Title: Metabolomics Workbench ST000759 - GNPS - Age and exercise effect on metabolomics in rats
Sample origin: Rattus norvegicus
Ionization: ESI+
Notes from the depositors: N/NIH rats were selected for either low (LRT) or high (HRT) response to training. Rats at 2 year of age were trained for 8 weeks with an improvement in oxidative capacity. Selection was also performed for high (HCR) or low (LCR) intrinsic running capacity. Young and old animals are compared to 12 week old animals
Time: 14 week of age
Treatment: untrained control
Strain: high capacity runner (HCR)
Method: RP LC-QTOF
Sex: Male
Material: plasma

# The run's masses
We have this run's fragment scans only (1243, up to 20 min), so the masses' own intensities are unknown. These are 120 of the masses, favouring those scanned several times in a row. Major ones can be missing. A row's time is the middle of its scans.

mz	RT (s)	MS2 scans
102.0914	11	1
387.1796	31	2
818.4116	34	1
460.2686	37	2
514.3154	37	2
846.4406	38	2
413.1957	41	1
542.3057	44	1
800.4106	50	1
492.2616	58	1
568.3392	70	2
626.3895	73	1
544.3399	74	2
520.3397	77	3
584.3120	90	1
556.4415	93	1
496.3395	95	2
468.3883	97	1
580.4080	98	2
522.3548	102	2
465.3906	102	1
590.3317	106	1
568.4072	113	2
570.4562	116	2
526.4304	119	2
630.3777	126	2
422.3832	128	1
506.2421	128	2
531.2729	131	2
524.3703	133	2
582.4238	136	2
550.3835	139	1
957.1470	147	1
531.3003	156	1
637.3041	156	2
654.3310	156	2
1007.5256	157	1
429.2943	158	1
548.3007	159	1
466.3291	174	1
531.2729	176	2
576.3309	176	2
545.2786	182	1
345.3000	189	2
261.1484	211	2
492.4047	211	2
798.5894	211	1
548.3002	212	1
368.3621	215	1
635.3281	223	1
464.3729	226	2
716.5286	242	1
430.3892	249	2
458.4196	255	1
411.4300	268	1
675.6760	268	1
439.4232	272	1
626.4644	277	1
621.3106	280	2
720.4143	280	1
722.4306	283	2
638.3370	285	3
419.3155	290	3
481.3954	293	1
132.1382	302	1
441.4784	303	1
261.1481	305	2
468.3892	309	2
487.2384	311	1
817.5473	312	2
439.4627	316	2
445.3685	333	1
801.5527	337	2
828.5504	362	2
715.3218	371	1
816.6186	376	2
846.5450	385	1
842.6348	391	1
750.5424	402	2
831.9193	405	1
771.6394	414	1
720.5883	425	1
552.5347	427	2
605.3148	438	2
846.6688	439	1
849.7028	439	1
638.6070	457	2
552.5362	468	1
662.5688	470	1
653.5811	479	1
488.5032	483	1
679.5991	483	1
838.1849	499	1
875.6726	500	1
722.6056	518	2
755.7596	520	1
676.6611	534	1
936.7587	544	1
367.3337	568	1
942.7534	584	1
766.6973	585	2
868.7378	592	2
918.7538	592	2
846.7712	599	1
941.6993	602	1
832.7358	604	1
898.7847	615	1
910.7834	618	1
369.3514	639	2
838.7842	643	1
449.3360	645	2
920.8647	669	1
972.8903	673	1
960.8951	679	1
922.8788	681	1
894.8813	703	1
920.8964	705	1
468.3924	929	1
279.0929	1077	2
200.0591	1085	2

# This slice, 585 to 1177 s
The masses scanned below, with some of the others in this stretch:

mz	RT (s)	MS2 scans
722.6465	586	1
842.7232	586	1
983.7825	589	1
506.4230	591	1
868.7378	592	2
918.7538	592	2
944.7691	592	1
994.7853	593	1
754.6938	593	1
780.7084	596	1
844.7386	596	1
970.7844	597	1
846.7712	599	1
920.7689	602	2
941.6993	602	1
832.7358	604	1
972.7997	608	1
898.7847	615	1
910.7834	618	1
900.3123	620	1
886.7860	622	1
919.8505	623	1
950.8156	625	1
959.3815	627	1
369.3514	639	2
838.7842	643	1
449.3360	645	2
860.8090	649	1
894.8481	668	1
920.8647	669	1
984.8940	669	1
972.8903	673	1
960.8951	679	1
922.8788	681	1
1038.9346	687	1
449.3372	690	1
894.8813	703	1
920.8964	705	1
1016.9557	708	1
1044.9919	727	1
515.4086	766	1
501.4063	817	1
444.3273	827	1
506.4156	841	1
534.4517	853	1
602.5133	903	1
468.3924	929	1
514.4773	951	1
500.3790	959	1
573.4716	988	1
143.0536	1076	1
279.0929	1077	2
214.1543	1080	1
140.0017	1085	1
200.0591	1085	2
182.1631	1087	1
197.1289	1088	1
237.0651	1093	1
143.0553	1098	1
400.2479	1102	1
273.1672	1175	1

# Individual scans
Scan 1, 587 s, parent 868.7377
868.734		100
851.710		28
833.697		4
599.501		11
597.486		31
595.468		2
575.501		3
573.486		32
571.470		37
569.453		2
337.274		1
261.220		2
[M+NH4]+ of TG 52:6, C55H94O6 (rule-based lipid annotation).
Peak assignments:
261.220 = C18H29O+
337.274 = C21H37O3+
571.470 = C37H63O4+
573.486 = C37H65O4+
575.501 = C37H67O4+
597.486 = C39H65O4+
599.501 = C39H67O4+
851.710 = C55H95O6+ (loss of NH3)
868.734 = precursor

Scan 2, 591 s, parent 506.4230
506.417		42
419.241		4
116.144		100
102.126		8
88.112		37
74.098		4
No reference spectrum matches. Candidate ion formulas, none certain: C28H60NO4S+ 0.10. Fragments with one fitting formula: 116.144 C7H18N+, 88.112 C5H14N+.

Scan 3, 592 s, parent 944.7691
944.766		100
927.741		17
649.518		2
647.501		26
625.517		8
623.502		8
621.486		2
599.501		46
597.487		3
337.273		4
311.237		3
Level 3: TG 58:10 | C61H98O6 | [M+NH4]+.
Peak assignments:
311.237 = C22H31O+
337.273 = C21H37O3+
597.487 = C39H65O4+
599.501 = C39H67O4+
621.486 = C41H65O4+
623.502 = C41H67O4+
625.517 = C41H69O4+
647.501 = C43H67O4+
649.518 = C43H69O4+
927.741 = C61H99O6+ (loss of NH3)
944.766 = precursor

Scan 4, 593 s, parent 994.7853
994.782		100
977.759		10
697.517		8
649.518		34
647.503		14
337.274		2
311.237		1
Level 3: TG 62:13 | C65H100O6 | [M+NH4]+. Sum composition; the individual chains are not resolved.
Peak assignments:
311.237 = C22H31O+
337.274 = C21H37O3+
647.503 = C43H67O4+
649.518 = C43H69O4+
697.517 = C47H69O4+
977.759 = C65H101O6+ (loss of NH3)
994.782 = precursor

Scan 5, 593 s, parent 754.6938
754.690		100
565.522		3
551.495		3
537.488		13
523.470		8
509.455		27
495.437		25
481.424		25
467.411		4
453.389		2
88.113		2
Lipid: TG 43:0 (C46H88O6, [M+NH4]+). Sum composition; the individual chains are not resolved.
Peak assignments:
467.411 = C29H55O4+
481.424 = C30H57O4+
509.455 = C32H61O4+
523.470 = C33H63O4+
537.488 = C34H65O4+
565.522 = C36H69O4+
754.690 = precursor

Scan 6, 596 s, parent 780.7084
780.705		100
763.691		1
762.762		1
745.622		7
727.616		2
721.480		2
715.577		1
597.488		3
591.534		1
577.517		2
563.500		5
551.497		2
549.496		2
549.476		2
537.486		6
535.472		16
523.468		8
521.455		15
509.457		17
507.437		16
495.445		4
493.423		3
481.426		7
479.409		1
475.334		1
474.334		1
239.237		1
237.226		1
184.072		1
Lipid: TG 45:1 (C48H90O6, [M+NH4]+). Only the total of carbons and double bonds is known.
Peak assignments:
239.237 = C16H31O+
479.409 = C30H55O4+
481.426 = C30H57O4+
493.423 = C31H57O4+
509.457 = C32H61O4+
521.455 = C33H61O4+
535.472 = C34H63O4+
537.486 = C34H65O4+
549.476 = C34H63NO4+•
577.517 = C37H69O4+
591.534 = C38H71O4+
780.705 = precursor

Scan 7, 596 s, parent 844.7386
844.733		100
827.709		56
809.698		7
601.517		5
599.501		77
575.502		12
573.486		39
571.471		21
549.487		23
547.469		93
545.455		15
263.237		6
[M+NH4]+ of TG 50:4, C53H94O6 (rule-based lipid annotation).
Peak assignments:
263.237 = C18H31O+
545.455 = C35H61O4+
549.487 = C35H65O4+
571.471 = C37H63O4+
573.486 = C37H65O4+
575.502 = C37H67O4+
599.501 = C39H67O4+
601.517 = C39H69O4+
809.698 = C53H93O5+ (loss of H2O + NH3)
827.709 = C53H95O6+ (loss of NH3)
844.733 = precursor

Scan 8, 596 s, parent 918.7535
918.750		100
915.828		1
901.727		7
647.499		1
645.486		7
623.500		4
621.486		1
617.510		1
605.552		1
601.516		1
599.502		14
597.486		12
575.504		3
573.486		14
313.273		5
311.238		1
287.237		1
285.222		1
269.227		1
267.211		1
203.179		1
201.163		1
Level 3: TG 56:9 | C59H96O6 | [M+NH4]+.
Peak assignments:
203.179 = C15H23+
267.211 = C20H27+
269.227 = C20H29+
285.222 = C20H29O+
287.237 = C20H31O+
311.238 = C22H31O+
313.273 = C19H37O3+
573.486 = C37H65O4+
575.504 = C37H67O4+
597.486 = C39H65O4+
599.502 = C39H67O4+
605.552 = C39H73O4+
621.486 = C41H65O4+
645.486 = C43H65O4+
901.727 = C59H97O6+ (loss of NH3)
918.750 = precursor

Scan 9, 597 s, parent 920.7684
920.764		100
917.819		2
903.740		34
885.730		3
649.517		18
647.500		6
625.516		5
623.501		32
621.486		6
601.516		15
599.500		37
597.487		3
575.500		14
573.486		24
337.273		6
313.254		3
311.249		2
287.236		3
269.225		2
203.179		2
Lipid: TG 56:8 (C59H98O6, [M+NH4]+).
Peak assignments:
203.179 = C15H23+
269.225 = C20H29+
287.236 = C20H31O+
313.254 = C22H33O+
337.273 = C21H37O3+
573.486 = C37H65O4+
597.487 = C39H65O4+
621.486 = C41H65O4+
623.501 = C41H67O4+
647.500 = C43H67O4+
649.517 = C43H69O4+
885.730 = C59H97O5+ (loss of H2O + NH3)
903.740 = C59H99O6+ (loss of NH3)
920.764 = precursor

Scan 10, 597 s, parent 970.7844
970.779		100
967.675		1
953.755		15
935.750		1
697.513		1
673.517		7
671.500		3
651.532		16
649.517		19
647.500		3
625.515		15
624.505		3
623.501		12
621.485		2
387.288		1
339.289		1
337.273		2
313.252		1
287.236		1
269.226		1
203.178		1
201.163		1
Level 3: TG 60:11 | C63H100O6 | [M+NH4]+. Sum composition; the individual chains are not resolved.
Peak assignments:
201.163 = C15H21+
269.226 = C20H29+
287.236 = C20H31O+
313.252 = C22H33O+
337.273 = C21H37O3+
339.289 = C21H39O3+
387.288 = C25H39O3+
621.485 = C41H65O4+
623.501 = C41H67O4+
649.517 = C43H69O4+
651.532 = C43H71O4+
673.517 = C45H69O4+
935.750 = C63H99O5+ (loss of H2O + NH3)
953.755 = C63H101O6+ (loss of NH3)
970.779 = precursor

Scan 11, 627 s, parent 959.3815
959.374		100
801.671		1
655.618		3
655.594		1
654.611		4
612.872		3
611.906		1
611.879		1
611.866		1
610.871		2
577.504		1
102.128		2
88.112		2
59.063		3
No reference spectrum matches. No formula scored well. Fragments with one fitting formula: 102.128 C6H16N+, 88.112 C5H14N+.

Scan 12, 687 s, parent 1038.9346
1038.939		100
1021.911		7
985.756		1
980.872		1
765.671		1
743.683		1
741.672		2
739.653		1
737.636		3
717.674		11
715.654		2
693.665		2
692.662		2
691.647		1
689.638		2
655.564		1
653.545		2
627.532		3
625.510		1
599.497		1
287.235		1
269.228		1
Best ion formula, uncertain: C67H124NO6+.
Peak assignments:
627.532 = C41H71O4+
655.564 = C43H75O4+
717.674 = C47H89O4+
980.872 = C64H116O6+•
1021.911 = C67H121O6+ (loss of NH3)
1038.939 = precursor

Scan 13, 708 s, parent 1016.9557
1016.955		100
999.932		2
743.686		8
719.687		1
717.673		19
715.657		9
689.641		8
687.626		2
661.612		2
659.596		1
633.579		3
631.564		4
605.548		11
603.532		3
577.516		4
[M+NH4]+ of TG 62:2, C65H122O6 (rule-based lipid annotation). Sum composition; the individual chains are not resolved.
Peak assignments:
577.516 = C37H69O4+
605.548 = C39H73O4+
631.564 = C41H75O4+
633.579 = C41H77O4+
659.596 = C43H79O4+
661.612 = C43H81O4+
687.626 = C45H83O4+
689.641 = C45H85O4+
715.657 = C47H87O4+
717.673 = C47H89O4+
999.932 = C65H123O6+ (loss of NH3)
1016.955 = precursor

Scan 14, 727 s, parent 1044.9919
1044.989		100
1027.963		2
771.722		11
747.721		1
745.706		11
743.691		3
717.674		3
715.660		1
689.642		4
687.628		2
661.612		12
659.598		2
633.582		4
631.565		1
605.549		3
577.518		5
Best ion formula, uncertain: C67H130NO6+.
Peak assignments:
577.518 = C37H69O4+
605.549 = C39H73O4+
631.565 = C41H75O4+
633.582 = C41H77O4+
659.598 = C43H79O4+
661.612 = C43H81O4+
687.628 = C45H83O4+
689.642 = C45H85O4+
715.660 = C47H87O4+
717.674 = C47H89O4+
743.691 = C49H91O4+
745.706 = C49H93O4+
747.721 = C49H95O4+
771.722 = C51H95O4+
1027.963 = C67H127O6+ (loss of NH3)
1044.989 = precursor

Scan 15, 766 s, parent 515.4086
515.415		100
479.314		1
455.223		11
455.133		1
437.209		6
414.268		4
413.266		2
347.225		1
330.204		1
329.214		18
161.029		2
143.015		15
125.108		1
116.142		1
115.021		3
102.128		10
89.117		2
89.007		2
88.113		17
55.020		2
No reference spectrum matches. No formula scored well. Fragments with one fitting formula: 125.108 C7H13N2+, 102.128 C6H16N+.

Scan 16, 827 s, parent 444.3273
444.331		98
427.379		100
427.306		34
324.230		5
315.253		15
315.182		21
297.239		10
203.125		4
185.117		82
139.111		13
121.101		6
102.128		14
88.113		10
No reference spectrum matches. No formula scored well. Fragments with one fitting formula: 121.101 C9H13+, 102.128 C6H16N+, 88.113 C5H14N+.

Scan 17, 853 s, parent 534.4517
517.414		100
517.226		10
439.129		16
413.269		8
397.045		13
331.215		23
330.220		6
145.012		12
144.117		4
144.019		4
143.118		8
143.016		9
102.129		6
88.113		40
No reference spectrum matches. Candidate ion formulas, none certain: C33H60NO4+ 0.11. Fragments with one fitting formula: 88.113 C5H14N+.

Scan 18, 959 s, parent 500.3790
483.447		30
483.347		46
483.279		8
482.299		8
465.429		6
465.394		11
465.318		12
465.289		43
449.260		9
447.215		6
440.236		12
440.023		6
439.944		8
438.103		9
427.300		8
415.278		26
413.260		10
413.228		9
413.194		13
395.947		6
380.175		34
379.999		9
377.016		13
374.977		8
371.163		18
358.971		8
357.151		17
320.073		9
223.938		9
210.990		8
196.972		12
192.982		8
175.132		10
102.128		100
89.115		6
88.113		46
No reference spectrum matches. No formula scored well. Fragments with one fitting formula: 102.128 C6H16N+, 88.113 C5H14N+.

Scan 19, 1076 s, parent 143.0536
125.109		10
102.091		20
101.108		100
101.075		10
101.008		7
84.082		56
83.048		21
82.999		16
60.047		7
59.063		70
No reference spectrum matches. No formula scored well.

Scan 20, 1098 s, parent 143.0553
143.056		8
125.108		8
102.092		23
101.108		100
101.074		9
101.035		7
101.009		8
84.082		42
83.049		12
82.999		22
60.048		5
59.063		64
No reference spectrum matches. No formula scored well. Fragments with one fitting formula: 101.035 C3H5N2O2+.

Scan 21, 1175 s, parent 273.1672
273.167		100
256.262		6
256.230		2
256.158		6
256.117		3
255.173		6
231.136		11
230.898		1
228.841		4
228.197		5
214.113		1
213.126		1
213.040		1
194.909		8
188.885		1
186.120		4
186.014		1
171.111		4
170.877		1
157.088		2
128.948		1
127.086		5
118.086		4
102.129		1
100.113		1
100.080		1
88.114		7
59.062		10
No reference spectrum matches. No formula scored well.

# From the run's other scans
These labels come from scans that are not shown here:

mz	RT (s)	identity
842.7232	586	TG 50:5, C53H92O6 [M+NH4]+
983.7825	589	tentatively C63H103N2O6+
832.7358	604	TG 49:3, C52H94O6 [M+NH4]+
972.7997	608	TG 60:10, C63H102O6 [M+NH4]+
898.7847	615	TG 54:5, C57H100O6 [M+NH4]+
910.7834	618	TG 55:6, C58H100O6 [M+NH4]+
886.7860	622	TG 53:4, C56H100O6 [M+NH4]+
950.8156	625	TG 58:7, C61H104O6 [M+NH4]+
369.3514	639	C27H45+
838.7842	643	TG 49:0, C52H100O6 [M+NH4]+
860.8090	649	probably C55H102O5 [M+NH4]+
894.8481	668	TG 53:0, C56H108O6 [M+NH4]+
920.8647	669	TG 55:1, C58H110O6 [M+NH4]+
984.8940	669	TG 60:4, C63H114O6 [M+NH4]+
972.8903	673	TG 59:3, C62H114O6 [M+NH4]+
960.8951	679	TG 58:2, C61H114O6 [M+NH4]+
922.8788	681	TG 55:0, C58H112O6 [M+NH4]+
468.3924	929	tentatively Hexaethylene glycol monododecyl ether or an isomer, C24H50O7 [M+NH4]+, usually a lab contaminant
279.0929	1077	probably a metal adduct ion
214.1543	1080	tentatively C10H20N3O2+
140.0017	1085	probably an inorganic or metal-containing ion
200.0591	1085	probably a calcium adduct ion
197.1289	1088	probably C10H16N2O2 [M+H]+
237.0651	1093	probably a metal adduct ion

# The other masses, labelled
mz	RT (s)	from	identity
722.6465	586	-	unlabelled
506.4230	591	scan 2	unlabelled
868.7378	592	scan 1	TG 52:6, C55H94O6 [M+NH4]+
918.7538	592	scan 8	TG 56:9, C59H96O6 [M+NH4]+
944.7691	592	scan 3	TG 58:10, C61H98O6 [M+NH4]+
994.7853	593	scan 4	TG 62:13, C65H100O6 [M+NH4]+
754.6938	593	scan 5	TG 43:0, C46H88O6 [M+NH4]+
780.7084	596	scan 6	TG 45:1, C48H90O6 [M+NH4]+
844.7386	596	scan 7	TG 50:4, C53H94O6 [M+NH4]+
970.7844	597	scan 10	TG 60:11, C63H100O6 [M+NH4]+
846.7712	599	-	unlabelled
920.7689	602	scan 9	TG 56:8, C59H98O6 [M+NH4]+
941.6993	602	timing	probably [M+K]+ of the molecule that gives 920.7689 (TG 56:8)
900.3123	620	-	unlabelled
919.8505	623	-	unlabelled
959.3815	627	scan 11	unlabelled
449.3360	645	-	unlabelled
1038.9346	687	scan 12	tentatively C67H124NO6+
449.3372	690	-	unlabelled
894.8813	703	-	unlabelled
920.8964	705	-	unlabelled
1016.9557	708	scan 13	TG 62:2, C65H122O6 [M+NH4]+
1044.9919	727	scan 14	tentatively C67H130NO6+
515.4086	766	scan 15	unlabelled
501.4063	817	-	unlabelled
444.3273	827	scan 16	unlabelled
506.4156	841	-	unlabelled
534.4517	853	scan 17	unlabelled
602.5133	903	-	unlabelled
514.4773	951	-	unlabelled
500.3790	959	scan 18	unlabelled
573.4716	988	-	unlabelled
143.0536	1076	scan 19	unlabelled
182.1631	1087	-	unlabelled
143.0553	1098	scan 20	unlabelled
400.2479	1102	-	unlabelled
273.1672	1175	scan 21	unlabelled

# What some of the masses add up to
- At 602 s, 2 masses probably come from one molecule, TG 56:8 (C59H98O6): 920.7689 [M+NH4]+ and 941.6993 [M+K]+.